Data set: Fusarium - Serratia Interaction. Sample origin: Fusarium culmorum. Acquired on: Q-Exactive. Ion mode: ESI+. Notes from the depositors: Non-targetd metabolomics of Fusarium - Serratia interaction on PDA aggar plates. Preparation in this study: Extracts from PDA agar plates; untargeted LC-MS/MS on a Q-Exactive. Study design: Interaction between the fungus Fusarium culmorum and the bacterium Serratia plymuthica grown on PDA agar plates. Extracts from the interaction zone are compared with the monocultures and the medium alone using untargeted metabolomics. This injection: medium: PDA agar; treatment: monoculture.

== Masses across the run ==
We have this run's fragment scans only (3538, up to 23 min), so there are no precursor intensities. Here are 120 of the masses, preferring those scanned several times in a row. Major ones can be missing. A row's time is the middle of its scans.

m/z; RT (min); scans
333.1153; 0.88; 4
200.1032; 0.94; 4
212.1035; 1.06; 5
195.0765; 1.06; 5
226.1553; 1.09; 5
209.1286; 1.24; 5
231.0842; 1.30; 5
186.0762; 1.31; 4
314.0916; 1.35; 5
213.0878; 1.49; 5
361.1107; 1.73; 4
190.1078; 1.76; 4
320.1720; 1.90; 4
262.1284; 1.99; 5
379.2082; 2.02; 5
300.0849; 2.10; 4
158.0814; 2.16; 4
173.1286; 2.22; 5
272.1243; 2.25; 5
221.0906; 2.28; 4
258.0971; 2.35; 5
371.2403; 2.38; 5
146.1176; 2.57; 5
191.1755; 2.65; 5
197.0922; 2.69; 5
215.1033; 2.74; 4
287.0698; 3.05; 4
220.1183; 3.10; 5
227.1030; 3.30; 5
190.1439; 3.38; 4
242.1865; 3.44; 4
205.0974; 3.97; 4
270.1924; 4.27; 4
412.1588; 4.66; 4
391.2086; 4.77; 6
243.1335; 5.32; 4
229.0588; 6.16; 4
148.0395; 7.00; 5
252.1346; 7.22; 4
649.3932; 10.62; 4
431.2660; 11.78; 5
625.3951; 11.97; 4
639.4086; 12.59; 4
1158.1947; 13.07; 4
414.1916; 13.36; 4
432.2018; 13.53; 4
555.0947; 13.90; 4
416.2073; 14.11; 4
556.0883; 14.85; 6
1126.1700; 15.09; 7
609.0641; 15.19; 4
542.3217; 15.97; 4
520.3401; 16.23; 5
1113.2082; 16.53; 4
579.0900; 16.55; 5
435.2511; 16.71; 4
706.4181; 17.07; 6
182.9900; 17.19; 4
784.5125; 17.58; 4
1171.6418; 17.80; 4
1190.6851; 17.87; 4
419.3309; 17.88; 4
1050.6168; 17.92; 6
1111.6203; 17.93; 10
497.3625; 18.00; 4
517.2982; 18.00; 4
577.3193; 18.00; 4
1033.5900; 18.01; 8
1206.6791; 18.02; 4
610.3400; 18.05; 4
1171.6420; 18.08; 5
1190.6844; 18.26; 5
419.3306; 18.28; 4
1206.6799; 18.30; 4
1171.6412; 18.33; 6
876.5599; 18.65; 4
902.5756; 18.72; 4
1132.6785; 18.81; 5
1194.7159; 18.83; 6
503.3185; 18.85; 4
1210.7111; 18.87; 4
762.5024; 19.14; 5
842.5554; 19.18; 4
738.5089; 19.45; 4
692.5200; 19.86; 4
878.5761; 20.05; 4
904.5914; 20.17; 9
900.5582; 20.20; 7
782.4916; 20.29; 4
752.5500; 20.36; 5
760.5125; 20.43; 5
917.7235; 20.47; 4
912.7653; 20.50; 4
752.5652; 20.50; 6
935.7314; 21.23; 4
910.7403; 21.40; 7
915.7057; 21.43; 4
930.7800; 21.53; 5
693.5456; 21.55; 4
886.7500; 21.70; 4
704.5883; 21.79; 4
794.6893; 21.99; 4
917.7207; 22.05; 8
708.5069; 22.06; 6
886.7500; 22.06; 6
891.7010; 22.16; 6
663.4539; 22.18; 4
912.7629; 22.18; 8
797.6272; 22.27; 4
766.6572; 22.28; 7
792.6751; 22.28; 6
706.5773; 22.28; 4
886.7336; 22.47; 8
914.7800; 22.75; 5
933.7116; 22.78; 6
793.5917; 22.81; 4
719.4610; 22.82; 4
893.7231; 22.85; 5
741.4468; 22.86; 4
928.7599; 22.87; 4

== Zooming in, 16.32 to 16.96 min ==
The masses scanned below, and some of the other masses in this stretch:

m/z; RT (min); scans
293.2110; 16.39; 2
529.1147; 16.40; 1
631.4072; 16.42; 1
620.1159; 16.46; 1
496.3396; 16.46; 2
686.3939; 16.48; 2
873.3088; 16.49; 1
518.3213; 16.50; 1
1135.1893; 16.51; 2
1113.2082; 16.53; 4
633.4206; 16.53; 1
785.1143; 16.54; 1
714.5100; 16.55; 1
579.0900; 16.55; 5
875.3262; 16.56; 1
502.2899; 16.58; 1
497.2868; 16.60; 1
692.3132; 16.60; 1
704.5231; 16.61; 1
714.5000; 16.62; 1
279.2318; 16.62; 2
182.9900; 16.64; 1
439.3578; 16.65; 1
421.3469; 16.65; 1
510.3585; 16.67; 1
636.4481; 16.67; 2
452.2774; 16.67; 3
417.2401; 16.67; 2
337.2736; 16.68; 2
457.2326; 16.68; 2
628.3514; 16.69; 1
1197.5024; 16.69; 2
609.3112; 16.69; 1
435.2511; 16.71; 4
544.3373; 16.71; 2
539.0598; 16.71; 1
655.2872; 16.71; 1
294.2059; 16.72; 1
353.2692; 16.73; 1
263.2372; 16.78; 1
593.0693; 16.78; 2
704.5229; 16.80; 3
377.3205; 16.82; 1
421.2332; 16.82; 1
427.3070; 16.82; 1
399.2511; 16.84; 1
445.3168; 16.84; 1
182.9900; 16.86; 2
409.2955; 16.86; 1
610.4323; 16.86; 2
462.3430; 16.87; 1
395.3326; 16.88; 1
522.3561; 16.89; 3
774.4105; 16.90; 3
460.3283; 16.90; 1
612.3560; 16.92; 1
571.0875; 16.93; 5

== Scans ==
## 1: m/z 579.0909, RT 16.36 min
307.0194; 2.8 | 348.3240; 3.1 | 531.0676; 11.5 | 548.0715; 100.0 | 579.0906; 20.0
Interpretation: Ion formula probably C30H20NaO11+.
Possible structures for C30H20O11 [M+Na]+ (probability): 27% Fukugetin, O=C1c2c(O)cc(O)cc2OC(c2ccc(O)cc2)C1c1c(O)cc(O)c2c(=O)cc(-c3ccc(O)c(O)c3)oc12; 73% none of these
Fragment ions: 531.0676 = C29H16NaO9+ (loss of CH4O2); 548.0715 = C29H17NaO10+•; 579.0906 = C30H20NaO11+ precursor

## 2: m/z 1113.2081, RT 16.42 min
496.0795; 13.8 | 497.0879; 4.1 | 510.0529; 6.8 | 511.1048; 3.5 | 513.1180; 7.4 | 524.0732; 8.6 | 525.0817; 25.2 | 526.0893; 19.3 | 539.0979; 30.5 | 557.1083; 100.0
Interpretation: Ion formula probably C60H41O22+. Some main peaks are unassigned, so the spectrum may be mixed.

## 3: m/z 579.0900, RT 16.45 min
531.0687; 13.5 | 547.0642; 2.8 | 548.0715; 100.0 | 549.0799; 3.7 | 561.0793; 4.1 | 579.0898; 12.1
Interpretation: Ion formula probably C30H20NaO11+.
Fragment ions: 531.0687 = C29H16NaO9+ (loss of CH4O2); 548.0715 = C29H17NaO10+•; 561.0793 = C30H18NaO10+ (loss of H2O); 579.0898 = C30H20NaO11+ precursor

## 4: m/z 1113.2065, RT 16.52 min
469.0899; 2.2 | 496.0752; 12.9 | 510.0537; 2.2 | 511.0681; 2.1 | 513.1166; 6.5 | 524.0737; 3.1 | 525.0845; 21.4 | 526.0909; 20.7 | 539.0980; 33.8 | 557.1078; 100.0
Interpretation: Ion formula probably C60H41O22+. Some main peaks are unassigned, so the spectrum may be mixed.

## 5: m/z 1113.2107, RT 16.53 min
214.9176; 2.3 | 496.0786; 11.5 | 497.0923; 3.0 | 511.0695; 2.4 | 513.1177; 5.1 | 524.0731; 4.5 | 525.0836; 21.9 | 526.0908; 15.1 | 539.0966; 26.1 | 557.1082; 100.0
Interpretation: Ion formula probably C60H41O22+. Some main peaks are unassigned, so the spectrum may be mixed.

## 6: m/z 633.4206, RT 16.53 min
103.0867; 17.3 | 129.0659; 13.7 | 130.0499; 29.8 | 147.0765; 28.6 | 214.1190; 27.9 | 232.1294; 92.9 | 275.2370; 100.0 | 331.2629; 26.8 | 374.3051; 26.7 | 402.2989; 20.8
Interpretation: Ion C34H57N4O7+, likely [M+H]+ of C34H56N4O7; structure open. Likely class: Peptidomimetics.
Fragment ions: 103.0867 = C4H11N2O+; 129.0659 = C5H9N2O2+; 130.0499 = C5H8NO3+; 147.0765 = C5H11N2O3+; 214.1190 = C9H16N3O3+; 232.1294 = C9H18N3O4+; 275.2370 = C19H31O+; 331.2629 = C22H35O2+; 374.3051 = C24H40NO2+

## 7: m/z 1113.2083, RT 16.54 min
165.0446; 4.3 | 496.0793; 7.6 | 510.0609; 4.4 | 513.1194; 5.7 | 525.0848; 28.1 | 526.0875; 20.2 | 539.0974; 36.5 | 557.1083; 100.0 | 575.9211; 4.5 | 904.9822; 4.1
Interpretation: Ion formula probably C60H41O22+. Some main peaks are unassigned, so the spectrum may be mixed.

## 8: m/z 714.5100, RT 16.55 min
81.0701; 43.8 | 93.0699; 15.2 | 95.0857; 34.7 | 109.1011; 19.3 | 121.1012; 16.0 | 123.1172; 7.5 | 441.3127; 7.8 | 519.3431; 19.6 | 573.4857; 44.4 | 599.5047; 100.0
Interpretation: [M+H]+ of PE 34:3, C39H72NO8P (rule-based lipid annotation).
Fragment ions: 81.0701 = C6H9+; 93.0699 = C7H9+; 95.0857 = C7H11+; 109.1011 = C8H13+; 121.1012 = C9H13+; 123.1172 = C9H15+; 441.3127 = C25H46O4P+; 519.3431 = C27H52O7P+; 573.4857 = C37H65O4+

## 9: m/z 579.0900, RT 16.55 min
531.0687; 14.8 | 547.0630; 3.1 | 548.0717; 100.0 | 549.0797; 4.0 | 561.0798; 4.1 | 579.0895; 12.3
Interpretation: Ion formula probably C30H20NaO11+.
Fragment ions: 531.0687 = C29H16NaO9+ (loss of CH4O2); 548.0717 = C29H17NaO10+•; 561.0798 = C30H18NaO10+ (loss of H2O); 579.0895 = C30H20NaO11+ precursor

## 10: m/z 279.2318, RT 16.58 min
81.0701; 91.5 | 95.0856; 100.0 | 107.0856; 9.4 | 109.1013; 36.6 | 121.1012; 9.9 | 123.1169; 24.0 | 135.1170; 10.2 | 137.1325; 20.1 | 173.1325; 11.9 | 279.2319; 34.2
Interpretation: Lipid FA 18:3 (C18H30O2, [M+H]+), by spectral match. (fatty acid).
Fragment ions: 81.0701 = C6H9+; 95.0856 = C7H11+; 107.0856 = C8H11+; 109.1013 = C8H13+; 121.1012 = C9H13+; 123.1169 = C9H15+; 135.1170 = C10H15+; 137.1325 = C10H17+; 279.2319 = C18H31O2+ precursor

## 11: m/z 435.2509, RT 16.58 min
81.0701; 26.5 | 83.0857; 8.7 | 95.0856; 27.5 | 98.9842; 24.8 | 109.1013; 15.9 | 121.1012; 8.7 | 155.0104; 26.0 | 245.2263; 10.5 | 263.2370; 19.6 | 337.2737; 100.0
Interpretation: Ion C21H40O7P+, likely [M+H]+ of C21H39O7P; structure open. Likely class: Glycerophospholipids.
Fragment ions: 81.0701 = C6H9+; 83.0857 = C6H11+; 95.0856 = C7H11+; 98.9842 = H4O4P+; 109.1013 = C8H13+; 121.1012 = C9H13+; 155.0104 = C3H8O5P+; 245.2263 = C18H29+; 263.2370 = C18H31O+; 337.2737 = C21H37O3+ (loss of H3PO4)

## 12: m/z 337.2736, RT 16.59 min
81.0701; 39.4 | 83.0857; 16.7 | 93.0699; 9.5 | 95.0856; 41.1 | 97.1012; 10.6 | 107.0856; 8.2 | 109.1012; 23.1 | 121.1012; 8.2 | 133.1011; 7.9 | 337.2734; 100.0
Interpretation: Ion C21H37O3+, likely [M+H-H2O]+ of C21H38O4; structure open.
Fragment ions: 81.0701 = C6H9+; 83.0857 = C6H11+; 93.0699 = C7H9+; 95.0856 = C7H11+; 97.1012 = C7H13+; 107.0856 = C8H11+; 109.1012 = C8H13+; 121.1012 = C9H13+; 133.1011 = C10H13+; 337.2734 = C21H37O3+ precursor

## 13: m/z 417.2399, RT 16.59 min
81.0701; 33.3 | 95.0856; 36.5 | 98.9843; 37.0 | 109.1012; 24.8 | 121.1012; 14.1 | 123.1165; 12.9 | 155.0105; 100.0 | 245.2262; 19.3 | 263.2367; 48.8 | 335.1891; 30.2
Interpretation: Elutes with scan 11, and together they fit one molecule, C21H39O7P, as [M+H]+ there and [M+H-H2O]+ here. So this ion is probably C21H38O6P+.
Possible structures for C21H37O6P [M+H]+ (probability): 43% CPA(18:2(9Z,12Z)/0:0), CCCCCC=CCC=CCCCCCCCC(=O)OCC1COP(=O)(O)O1; 57% none of these
Fragment ions: 81.0701 = C6H9+; 95.0856 = C7H11+; 98.9843 = H4O4P+; 109.1012 = C8H13+; 121.1012 = C9H13+; 123.1165 = C9H15+; 155.0105 = C3H8O5P+; 245.2262 = C18H29+; 263.2367 = C18H31O+

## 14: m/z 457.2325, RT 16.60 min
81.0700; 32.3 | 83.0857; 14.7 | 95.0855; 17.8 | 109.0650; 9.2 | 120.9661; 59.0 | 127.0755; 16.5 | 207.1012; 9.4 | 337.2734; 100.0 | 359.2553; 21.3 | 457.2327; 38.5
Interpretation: Elutes with scan 11, and together they fit one molecule, C21H39O7P, as [M+H]+ there and [M+Na]+ here. That would make the ion C21H39NaO7P+.

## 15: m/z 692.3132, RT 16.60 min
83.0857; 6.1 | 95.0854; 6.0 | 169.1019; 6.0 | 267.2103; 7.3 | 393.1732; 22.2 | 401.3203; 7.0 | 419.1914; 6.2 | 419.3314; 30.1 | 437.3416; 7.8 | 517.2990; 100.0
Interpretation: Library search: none. Formula: undetermined. By mass alone: 169.1019 C13H13+, 95.0854 C7H11+, 83.0857 C6H11+.

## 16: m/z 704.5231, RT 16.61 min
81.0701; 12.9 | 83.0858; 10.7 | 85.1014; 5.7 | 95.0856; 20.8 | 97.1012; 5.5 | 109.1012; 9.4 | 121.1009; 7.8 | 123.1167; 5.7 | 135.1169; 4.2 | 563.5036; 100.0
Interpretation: Fragments are those of a phosphatidylethanolamine. Mass fits PE 33:1, C38H74NO8P, as [M+H]+.
Fragment ions: 81.0701 = C6H9+; 83.0858 = C6H11+; 85.1014 = C6H13+; 95.0856 = C7H11+; 97.1012 = C7H13+; 109.1012 = C8H13+; 121.1009 = C9H13+; 123.1167 = C9H15+; 135.1169 = C10H15+; 563.5036 = C36H67O4+

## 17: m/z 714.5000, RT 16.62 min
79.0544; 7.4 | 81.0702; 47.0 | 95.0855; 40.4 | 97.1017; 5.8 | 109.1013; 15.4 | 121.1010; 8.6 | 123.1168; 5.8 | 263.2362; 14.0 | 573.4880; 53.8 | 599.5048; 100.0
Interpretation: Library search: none. Formula: undetermined. By mass alone: 123.1168 C9H15+, 121.1010 C9H13+, 109.1013 C8H13+, 97.1017 C7H13+, 95.0855 C7H11+, 81.0702 C6H9+, 79.0544 C6H7+.

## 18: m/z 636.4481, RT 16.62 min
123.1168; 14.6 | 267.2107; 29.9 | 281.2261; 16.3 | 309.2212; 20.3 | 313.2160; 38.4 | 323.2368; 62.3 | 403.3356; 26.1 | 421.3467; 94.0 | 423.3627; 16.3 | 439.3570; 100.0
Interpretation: Ion C36H62NO8+, likely [M+NH4]+ of C36H58O8; structure open.
Fragment ions: 123.1168 = C9H15+; 267.2107 = C20H27+; 281.2261 = C21H29+; 309.2212 = C22H29O+; 313.2160 = C21H29O2+; 323.2368 = C23H31O+; 423.3627 = C30H47O+; 439.3570 = C30H47O2+

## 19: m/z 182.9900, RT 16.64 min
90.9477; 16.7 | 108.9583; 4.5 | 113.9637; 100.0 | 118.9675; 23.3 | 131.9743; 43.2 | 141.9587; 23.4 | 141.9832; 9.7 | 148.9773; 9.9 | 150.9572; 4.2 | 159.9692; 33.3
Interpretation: Reads as inorganic or metal-containing ion.

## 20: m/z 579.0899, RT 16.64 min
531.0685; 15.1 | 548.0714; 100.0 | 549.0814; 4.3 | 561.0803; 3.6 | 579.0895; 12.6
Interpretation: Ion formula probably C30H20NaO11+.
Fragment ions: 531.0685 = C29H16NaO9+ (loss of CH4O2); 548.0714 = C29H17NaO10+•; 549.0814 = C29H18NaO10+ (loss of CH2O); 579.0895 = C30H20NaO11+ precursor

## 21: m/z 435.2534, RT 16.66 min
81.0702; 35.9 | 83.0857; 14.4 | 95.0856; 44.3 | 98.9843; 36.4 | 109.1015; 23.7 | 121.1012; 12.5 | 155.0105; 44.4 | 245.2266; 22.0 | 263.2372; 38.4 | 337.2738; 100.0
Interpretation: A weak lead: LPA 18:2, C21H39O7P, [M+H]+.
Fragment ions: 81.0702 = C6H9+; 83.0857 = C6H11+; 95.0856 = C7H11+; 98.9843 = H4O4P+; 109.1015 = C8H13+; 121.1012 = C9H13+; 155.0105 = C3H8O5P+; 245.2266 = C18H29+; 263.2372 = C18H31O+; 337.2738 = C21H37O3+ (loss of H3PO4)

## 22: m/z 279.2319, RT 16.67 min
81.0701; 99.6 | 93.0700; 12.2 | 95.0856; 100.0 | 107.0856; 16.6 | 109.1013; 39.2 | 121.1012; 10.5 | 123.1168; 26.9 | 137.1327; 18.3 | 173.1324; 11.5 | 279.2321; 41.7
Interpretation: [M+H]+ of FA 18:3, C18H30O2; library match, given at the level the spectrum supports. Compound class: fatty acid.
Fragment ions: 81.0701 = C6H9+; 93.0700 = C7H9+; 95.0856 = C7H11+; 107.0856 = C8H11+; 109.1013 = C8H13+; 121.1012 = C9H13+; 123.1168 = C9H15+; 137.1327 = C10H17+; 279.2321 = C18H31O2+ precursor

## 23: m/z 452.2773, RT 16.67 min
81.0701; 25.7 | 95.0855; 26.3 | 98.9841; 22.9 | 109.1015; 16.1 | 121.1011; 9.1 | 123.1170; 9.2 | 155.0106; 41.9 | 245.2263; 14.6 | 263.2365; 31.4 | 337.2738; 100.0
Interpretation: Comes out with scan 21, and the two masses fit one molecule, C21H39O7P, as [M+H]+ there and [M+NH4]+ here. That would make the ion C21H43NO7P+.
Fragment ions: 81.0701 = C6H9+; 95.0855 = C7H11+; 98.9841 = H4O4P+; 109.1015 = C8H13+; 121.1011 = C9H13+; 123.1170 = C9H15+; 155.0106 = C3H8O5P+; 245.2263 = C18H29+; 263.2365 = C18H31O+

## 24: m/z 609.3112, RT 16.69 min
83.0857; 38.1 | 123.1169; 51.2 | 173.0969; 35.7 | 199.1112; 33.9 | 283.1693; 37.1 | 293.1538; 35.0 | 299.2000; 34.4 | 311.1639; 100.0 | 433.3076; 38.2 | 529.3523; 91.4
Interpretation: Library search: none. Formula: undetermined. Mass differences fit SO3 to 529.3523. By mass alone: 123.1169 C9H15+, 83.0857 C6H11+.

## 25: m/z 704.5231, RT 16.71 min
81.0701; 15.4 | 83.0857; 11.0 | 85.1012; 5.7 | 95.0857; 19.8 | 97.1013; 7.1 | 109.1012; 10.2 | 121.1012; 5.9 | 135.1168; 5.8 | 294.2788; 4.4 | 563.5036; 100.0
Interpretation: [M+H]+ of PE 33:1, C38H74NO8P (rule-based lipid annotation).
Fragment ions: 81.0701 = C6H9+; 83.0857 = C6H11+; 85.1012 = C6H13+; 95.0857 = C7H11+; 97.1013 = C7H13+; 109.1012 = C8H13+; 121.1012 = C9H13+; 135.1168 = C10H15+; 294.2788 = C19H36NO+; 563.5036 = C36H67O4+

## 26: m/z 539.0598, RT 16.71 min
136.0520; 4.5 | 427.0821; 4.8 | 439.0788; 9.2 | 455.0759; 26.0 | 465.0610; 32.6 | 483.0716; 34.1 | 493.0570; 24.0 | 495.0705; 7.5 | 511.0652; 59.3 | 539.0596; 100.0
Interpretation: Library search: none. Formula: undetermined. Mass differences fit CO to 511.0652, CO2 to 495.0705, C2H2O3 to 465.0610.

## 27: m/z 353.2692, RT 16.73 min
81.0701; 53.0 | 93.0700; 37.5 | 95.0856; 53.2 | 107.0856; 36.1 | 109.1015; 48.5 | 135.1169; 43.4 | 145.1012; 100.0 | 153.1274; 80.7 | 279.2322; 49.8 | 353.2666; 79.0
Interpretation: A weak lead: MG 18:3, C21H36O4, [M+H]+.
Fragment ions: 81.0701 = C6H9+; 93.0700 = C7H9+; 95.0856 = C7H11+; 107.0856 = C8H11+; 109.1015 = C8H13+; 135.1169 = C10H15+; 145.1012 = C11H13+; 153.1274 = C10H17O+; 279.2322 = C18H31O2+ (loss of C3H6O2); 353.2666 = C21H37O4+ precursor

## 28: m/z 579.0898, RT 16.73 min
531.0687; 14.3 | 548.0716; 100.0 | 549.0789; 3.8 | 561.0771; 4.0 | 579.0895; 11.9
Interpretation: Ion formula probably C30H20NaO11+.
Fragment ions: 531.0687 = C29H16NaO9+ (loss of CH4O2); 548.0716 = C29H17NaO10+•; 561.0771 = C30H18NaO10+ (loss of H2O); 579.0895 = C30H20NaO11+ precursor

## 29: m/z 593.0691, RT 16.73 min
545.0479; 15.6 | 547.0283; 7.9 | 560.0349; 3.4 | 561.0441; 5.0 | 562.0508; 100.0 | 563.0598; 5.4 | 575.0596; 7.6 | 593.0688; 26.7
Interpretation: Ion formula probably C30H18NaO12+.
Fragment ions: 562.0508 = C29H15NaO11+•; 563.0598 = C29H16NaO11+ (loss of CH2O); 575.0596 = C30H16NaO11+ (loss of H2O); 593.0688 = C30H18NaO12+ precursor

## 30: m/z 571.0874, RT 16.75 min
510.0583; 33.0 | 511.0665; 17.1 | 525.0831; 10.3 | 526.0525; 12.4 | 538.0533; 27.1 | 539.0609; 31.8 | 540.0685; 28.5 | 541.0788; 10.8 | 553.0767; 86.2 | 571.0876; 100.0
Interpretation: Ion C30H19O12+, likely [M+H]+ of C30H18O12; structure open.
Possible structures for C30H18O12 [M+H]+ (probability): 8% 3,4,3',4'-Bisdehydroxanthomegnin, COC1=C(C2=C(OC)C(=O)c3cc4cc(C)oc(=O)c4c(O)c3C2=O)C(=O)c2c(cc3cc(C)oc(=O)c3c2O)C1=O; 7% 1,1'-bislunatin, COc1cc(O)c2c(c1)C(=O)c1c(c(O)cc(O)c1-c1c(O)cc(O)c3c1C(=O)c1cc(OC)cc(O)c1C3=O)C2=O; 85% none of these
Fragment ions: 511.0665 = C28H15O10+ (loss of C2H4O2); 525.0831 = C29H17O10+ (loss of CH2O2); 539.0609 = C29H15O11+ (loss of CH4O); 540.0685 = C29H16O11+•; 541.0788 = C29H17O11+ (loss of CH2O); 553.0767 = C30H17O11+ (loss of H2O); 571.0876 = C30H19O12+ precursor

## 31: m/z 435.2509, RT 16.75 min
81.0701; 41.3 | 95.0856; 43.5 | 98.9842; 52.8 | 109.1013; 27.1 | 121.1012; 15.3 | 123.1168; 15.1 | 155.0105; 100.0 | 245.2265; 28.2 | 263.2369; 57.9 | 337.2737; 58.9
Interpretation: A weak lead: LPA 18:2, C21H39O7P, [M+H]+.
Fragment ions: 81.0701 = C6H9+; 95.0856 = C7H11+; 98.9842 = H4O4P+; 109.1013 = C8H13+; 121.1012 = C9H13+; 123.1168 = C9H15+; 155.0105 = C3H8O5P+; 245.2265 = C18H29+; 263.2369 = C18H31O+; 337.2737 = C21H37O3+ (loss of H3PO4)

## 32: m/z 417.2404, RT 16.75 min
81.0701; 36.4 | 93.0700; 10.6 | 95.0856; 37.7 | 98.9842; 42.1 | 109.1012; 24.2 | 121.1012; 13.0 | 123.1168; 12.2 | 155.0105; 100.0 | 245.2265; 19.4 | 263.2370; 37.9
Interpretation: Elutes with scan 21, and together they fit one molecule, C21H39O7P, as [M+H]+ there and [M+H-H2O]+ here. So this ion is probably C21H38O6P+.
Possible structures for C21H37O6P [M+H]+ (probability): 43% CPA(18:2(9Z,12Z)/0:0), CCCCCC=CCC=CCCCCCCCC(=O)OCC1COP(=O)(O)O1; 57% none of these
Fragment ions: 81.0701 = C6H9+; 93.0700 = C7H9+; 95.0856 = C7H11+; 98.9842 = H4O4P+; 109.1012 = C8H13+; 121.1012 = C9H13+; 123.1168 = C9H15+; 155.0105 = C3H8O5P+; 245.2265 = C18H29+; 263.2370 = C18H31O+

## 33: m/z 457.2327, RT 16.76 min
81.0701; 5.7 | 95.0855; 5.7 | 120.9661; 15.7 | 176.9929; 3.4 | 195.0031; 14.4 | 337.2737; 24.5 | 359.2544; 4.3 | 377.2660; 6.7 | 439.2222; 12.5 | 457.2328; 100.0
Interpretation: Appears at about the same time as scan 21, and the two masses fit one molecule, C21H39O7P, as [M+H]+ there and [M+Na]+ here. The ion is then C21H39NaO7P+.
Fragment ions: 81.0701 = C6H9+; 95.0855 = C7H11+; 176.9929 = C3H7NaO5P+; 195.0031 = C3H9NaO6P+; 359.2544 = C21H36NaO3+ (loss of H3PO4); 377.2660 = C21H38NaO4+ (loss of HPO3); 439.2222 = C21H37NaO6P+ (loss of H2O); 457.2328 = C21H39NaO7P+ precursor

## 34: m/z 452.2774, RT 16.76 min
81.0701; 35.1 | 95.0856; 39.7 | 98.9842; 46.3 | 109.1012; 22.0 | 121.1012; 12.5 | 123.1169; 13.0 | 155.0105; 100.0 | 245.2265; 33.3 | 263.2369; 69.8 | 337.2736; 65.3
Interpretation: Appears at about the same time as scan 21, and the two masses fit one molecule, C21H39O7P, as [M+H]+ there and [M+NH4]+ here. So this ion is probably C21H43NO7P+.
Fragment ions: 81.0701 = C6H9+; 95.0856 = C7H11+; 98.9842 = H4O4P+; 109.1012 = C8H13+; 121.1012 = C9H13+; 123.1169 = C9H15+; 155.0105 = C3H8O5P+; 245.2265 = C18H29+; 263.2369 = C18H31O+

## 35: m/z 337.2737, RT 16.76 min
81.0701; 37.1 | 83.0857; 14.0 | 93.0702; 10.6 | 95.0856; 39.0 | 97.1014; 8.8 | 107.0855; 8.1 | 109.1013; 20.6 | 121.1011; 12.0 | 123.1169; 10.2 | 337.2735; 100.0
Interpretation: Composition C21H37O3+; not identified further.
Fragment ions: 81.0701 = C6H9+; 83.0857 = C6H11+; 93.0702 = C7H9+; 95.0856 = C7H11+; 97.1014 = C7H13+; 107.0855 = C8H11+; 109.1013 = C8H13+; 121.1011 = C9H13+; 123.1169 = C9H15+; 337.2735 = C21H37O3+ precursor

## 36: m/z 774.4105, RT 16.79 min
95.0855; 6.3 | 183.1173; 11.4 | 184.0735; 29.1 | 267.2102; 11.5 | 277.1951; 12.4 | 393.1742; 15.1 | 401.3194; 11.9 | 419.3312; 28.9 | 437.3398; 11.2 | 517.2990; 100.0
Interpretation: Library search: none. Formula: undetermined. By mass alone: 95.0855 C7H11+.

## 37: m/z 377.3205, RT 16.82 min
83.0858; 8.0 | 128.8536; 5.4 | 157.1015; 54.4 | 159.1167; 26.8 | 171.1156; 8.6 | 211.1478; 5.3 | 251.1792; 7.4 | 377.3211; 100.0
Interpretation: Ion formula probably C28H41+.
Possible structures for C28H44O2 [M+H-2H2O]+ (probability): 5% CC(C)C(C)C=CC(C)C1CCC2C3=CC=C4CC(O)C(O)CC4(C)C3CCC21C; 5% CC1=C(C=CC2=CCCC3(C)C2CCC3C(C)C=CC(C)C(C)C)CC(O)CC1O; 90% none of these
Fragment ions: 83.0858 = C6H11+; 157.1015 = C12H13+; 159.1167 = C12H15+; 211.1478 = C16H19+; 251.1792 = C19H23+; 377.3211 = C28H41+ precursor

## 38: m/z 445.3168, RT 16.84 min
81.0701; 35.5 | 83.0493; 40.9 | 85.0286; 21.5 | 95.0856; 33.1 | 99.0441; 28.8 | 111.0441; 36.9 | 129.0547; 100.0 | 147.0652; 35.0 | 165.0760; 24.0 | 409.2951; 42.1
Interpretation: Ion C24H45O7+, likely [M+H]+ of C24H44O7; structure open.
Fragment ions: 81.0701 = C6H9+; 83.0493 = C5H7O+; 85.0286 = C4H5O2+; 95.0856 = C7H11+; 99.0441 = C5H7O2+; 111.0441 = C6H7O2+; 129.0547 = C6H9O3+; 147.0652 = C6H11O4+; 165.0760 = C6H13O5+; 409.2951 = C24H41O5+ (loss of 2 H2O)

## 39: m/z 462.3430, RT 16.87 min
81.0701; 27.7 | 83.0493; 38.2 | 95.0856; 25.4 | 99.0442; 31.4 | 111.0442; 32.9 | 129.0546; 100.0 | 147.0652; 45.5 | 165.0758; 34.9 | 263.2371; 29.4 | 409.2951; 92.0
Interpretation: Comes out with scan 38, and together they fit one molecule, C24H44O7, as [M+H]+ there and [M+NH4]+ here. The ion is then C24H48NO7+.
Fragment ions: 81.0701 = C6H9+; 83.0493 = C5H7O+; 95.0856 = C7H11+; 99.0442 = C5H7O2+; 111.0442 = C6H7O2+; 129.0546 = C6H9O3+; 147.0652 = C6H11O4+; 165.0758 = C6H13O5+; 409.2951 = C24H41O5+ (loss of 2 H2O + NH3)

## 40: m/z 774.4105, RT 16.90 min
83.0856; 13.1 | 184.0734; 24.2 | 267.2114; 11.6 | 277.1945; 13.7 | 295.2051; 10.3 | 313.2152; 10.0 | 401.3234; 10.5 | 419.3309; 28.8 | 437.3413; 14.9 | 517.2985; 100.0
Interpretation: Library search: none. Formula: undetermined. By mass alone: 83.0856 C6H11+.

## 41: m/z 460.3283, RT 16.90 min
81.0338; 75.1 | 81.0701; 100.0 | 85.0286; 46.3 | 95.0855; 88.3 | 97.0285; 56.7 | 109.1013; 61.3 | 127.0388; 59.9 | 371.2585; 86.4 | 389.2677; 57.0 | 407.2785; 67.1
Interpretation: A weak lead: FA 18:2 ester of glucose, C24H42O7, [M+NH4]+.
Fragment ions: 81.0338 = C5H5O+; 81.0701 = C6H9+; 85.0286 = C4H5O2+; 95.0855 = C7H11+; 97.0285 = C5H5O2+; 109.1013 = C8H13+; 127.0388 = C6H7O3+; 371.2585 = C24H35O3+; 389.2677 = C24H37O4+; 407.2785 = C24H39O5+ (loss of 2 H2O + NH3)

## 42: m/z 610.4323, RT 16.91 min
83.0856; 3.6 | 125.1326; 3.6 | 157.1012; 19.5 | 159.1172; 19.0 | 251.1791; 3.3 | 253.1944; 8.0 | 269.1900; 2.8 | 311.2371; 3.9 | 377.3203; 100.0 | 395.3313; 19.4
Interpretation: Ion C34H60NO8+, likely [M+NH4]+ of C34H56O8; structure open. Some main peaks are unassigned, so the spectrum may be mixed.

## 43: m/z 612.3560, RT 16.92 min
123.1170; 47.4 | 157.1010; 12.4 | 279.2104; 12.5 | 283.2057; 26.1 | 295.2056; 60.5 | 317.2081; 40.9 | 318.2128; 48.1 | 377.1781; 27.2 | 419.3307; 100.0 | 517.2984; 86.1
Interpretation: Ion formula probably C32H54NO8S+.
Possible structures for C32H50O8S [M+NH4]+ (probability): 39% Integracide A, C=C(CCC(C)C1CC=C2C3=C(C(O)C(OC(C)=O)C21C)C1(C)CC(O)C(OS(=O)(=O)O)C(C)(C)C1CC3)C(C)C; 61% none of these
Fragment ions: 123.1170 = C9H15+; 157.1010 = C12H13+; 279.2104 = C21H27+; 283.2057 = C20H27O+; 295.2056 = C21H27O+; 377.1781 = C21H29O4S+; 419.3307 = C30H43O+; 517.2984 = C30H45O5S+

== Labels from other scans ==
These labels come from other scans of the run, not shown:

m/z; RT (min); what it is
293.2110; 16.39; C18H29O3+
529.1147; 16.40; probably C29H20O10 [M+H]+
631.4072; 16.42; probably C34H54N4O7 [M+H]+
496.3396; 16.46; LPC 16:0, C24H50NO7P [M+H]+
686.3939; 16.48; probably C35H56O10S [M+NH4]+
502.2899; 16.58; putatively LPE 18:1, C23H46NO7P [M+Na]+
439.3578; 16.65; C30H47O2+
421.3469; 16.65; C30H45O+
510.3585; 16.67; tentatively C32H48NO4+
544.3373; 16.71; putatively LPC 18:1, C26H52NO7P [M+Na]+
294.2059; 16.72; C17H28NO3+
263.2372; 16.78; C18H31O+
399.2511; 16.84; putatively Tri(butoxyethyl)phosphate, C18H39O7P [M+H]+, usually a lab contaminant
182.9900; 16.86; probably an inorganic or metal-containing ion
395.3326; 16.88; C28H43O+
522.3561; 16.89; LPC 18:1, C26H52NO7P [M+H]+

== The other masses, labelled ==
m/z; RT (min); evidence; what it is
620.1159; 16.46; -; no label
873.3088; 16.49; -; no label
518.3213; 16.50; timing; probably [M+Na]+ of the molecule that gives 496.3396 (LPC 16:0)
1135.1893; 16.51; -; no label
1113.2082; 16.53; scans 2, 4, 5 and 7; tentatively C60H41O22+ (the spectrum may be mixed)
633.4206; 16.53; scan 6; probably C34H56N4O7 [M+H]+
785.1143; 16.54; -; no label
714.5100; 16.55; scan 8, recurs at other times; PE 34:3, C39H72NO8P [M+H]+ (perhaps background, or a peak's tail)
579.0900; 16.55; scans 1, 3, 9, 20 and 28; tentatively C30H20NaO11+
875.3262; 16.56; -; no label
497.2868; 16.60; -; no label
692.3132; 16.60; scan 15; no label
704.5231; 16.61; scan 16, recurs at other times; PE 33:1, C38H74NO8P [M+H]+ (perhaps background, or a peak's tail)
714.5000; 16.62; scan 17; no label
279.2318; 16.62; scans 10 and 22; putatively FA 18:3, C18H30O2 [M+H]+
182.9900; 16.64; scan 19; probably an inorganic or metal-containing ion
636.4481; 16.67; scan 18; probably C36H58O8 [M+NH4]+
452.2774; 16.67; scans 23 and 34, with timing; probably [M+NH4]+ of the molecule that gives 435.2511 (tentatively LPA 18:2)
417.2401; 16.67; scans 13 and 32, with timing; probably [M+H-H2O]+ of the molecule that gives 435.2511 (tentatively LPA 18:2)
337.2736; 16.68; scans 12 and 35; probably C21H38O4 [M+H-H2O]+
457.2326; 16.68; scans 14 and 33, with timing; probably [M+Na]+ of the molecule that gives 435.2511 (tentatively LPA 18:2)
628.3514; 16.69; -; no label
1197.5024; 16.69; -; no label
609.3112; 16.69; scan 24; no label
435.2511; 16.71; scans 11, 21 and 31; tentatively LPA 18:2, C21H39O7P [M+H]+
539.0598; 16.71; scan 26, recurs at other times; no label (perhaps background, or a peak's tail)
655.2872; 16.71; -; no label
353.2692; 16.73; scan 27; tentatively MG 18:3, C21H36O4 [M+H]+
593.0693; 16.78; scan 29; tentatively C30H18NaO12+
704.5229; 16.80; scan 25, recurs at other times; PE 33:1, C38H74NO8P [M+H]+ (perhaps background, or a peak's tail)
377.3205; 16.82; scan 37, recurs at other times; tentatively C28H41+ (perhaps background, or a peak's tail)
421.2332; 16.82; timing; probably [M+Na]+ of the molecule that gives 399.2511 (putatively Tri(butoxyethyl)phosphate), usually a lab contaminant
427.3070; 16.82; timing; probably [M+H-H2O]+ of the molecule that gives 445.3168 (C24H44O7)
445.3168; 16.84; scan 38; probably C24H44O7 [M+H]+
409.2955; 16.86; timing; probably [M+H-2H2O]+ of the molecule that gives 445.3168 (C24H44O7)
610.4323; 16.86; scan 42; probably C34H56O8 [M+NH4]+ (the spectrum may be mixed)
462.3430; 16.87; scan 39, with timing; probably [M+NH4]+ of the molecule that gives 445.3168 (C24H44O7)
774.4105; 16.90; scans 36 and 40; no label
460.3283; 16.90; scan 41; tentatively FA 18:2 ester of glucose, C24H42O7 [M+NH4]+
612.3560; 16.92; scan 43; tentatively C32H54NO8S+
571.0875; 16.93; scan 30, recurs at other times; probably C30H18O12 [M+H]+ (perhaps background, or a peak's tail)

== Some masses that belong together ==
- At 16.46 min, 2 masses probably come from one molecule, LPC 16:0 (C24H50NO7P): 496.3396 [M+H]+ and 518.3213 [M+Na]+.
- At 16.71 min, 4 masses probably come from one molecule, tentatively LPA 18:2 (C21H39O7P): 435.2511 [M+H]+, 457.2326 [M+Na]+, 452.2774 [M+NH4]+ and 417.2401 [M+H-H2O]+.
- At 16.84 min, 2 masses probably come from one molecule, putatively Tri(butoxyethyl)phosphate (C18H39O7P), usually a lab contaminant: 399.2511 [M+H]+ and 421.2332 [M+Na]+.
- At 16.84 min, 4 masses probably come from one molecule, C24H44O7: 445.3168 [M+H]+, 462.3430 [M+NH4]+, 427.3070 [M+H-H2O]+ and 409.2955 [M+H-2H2O]+.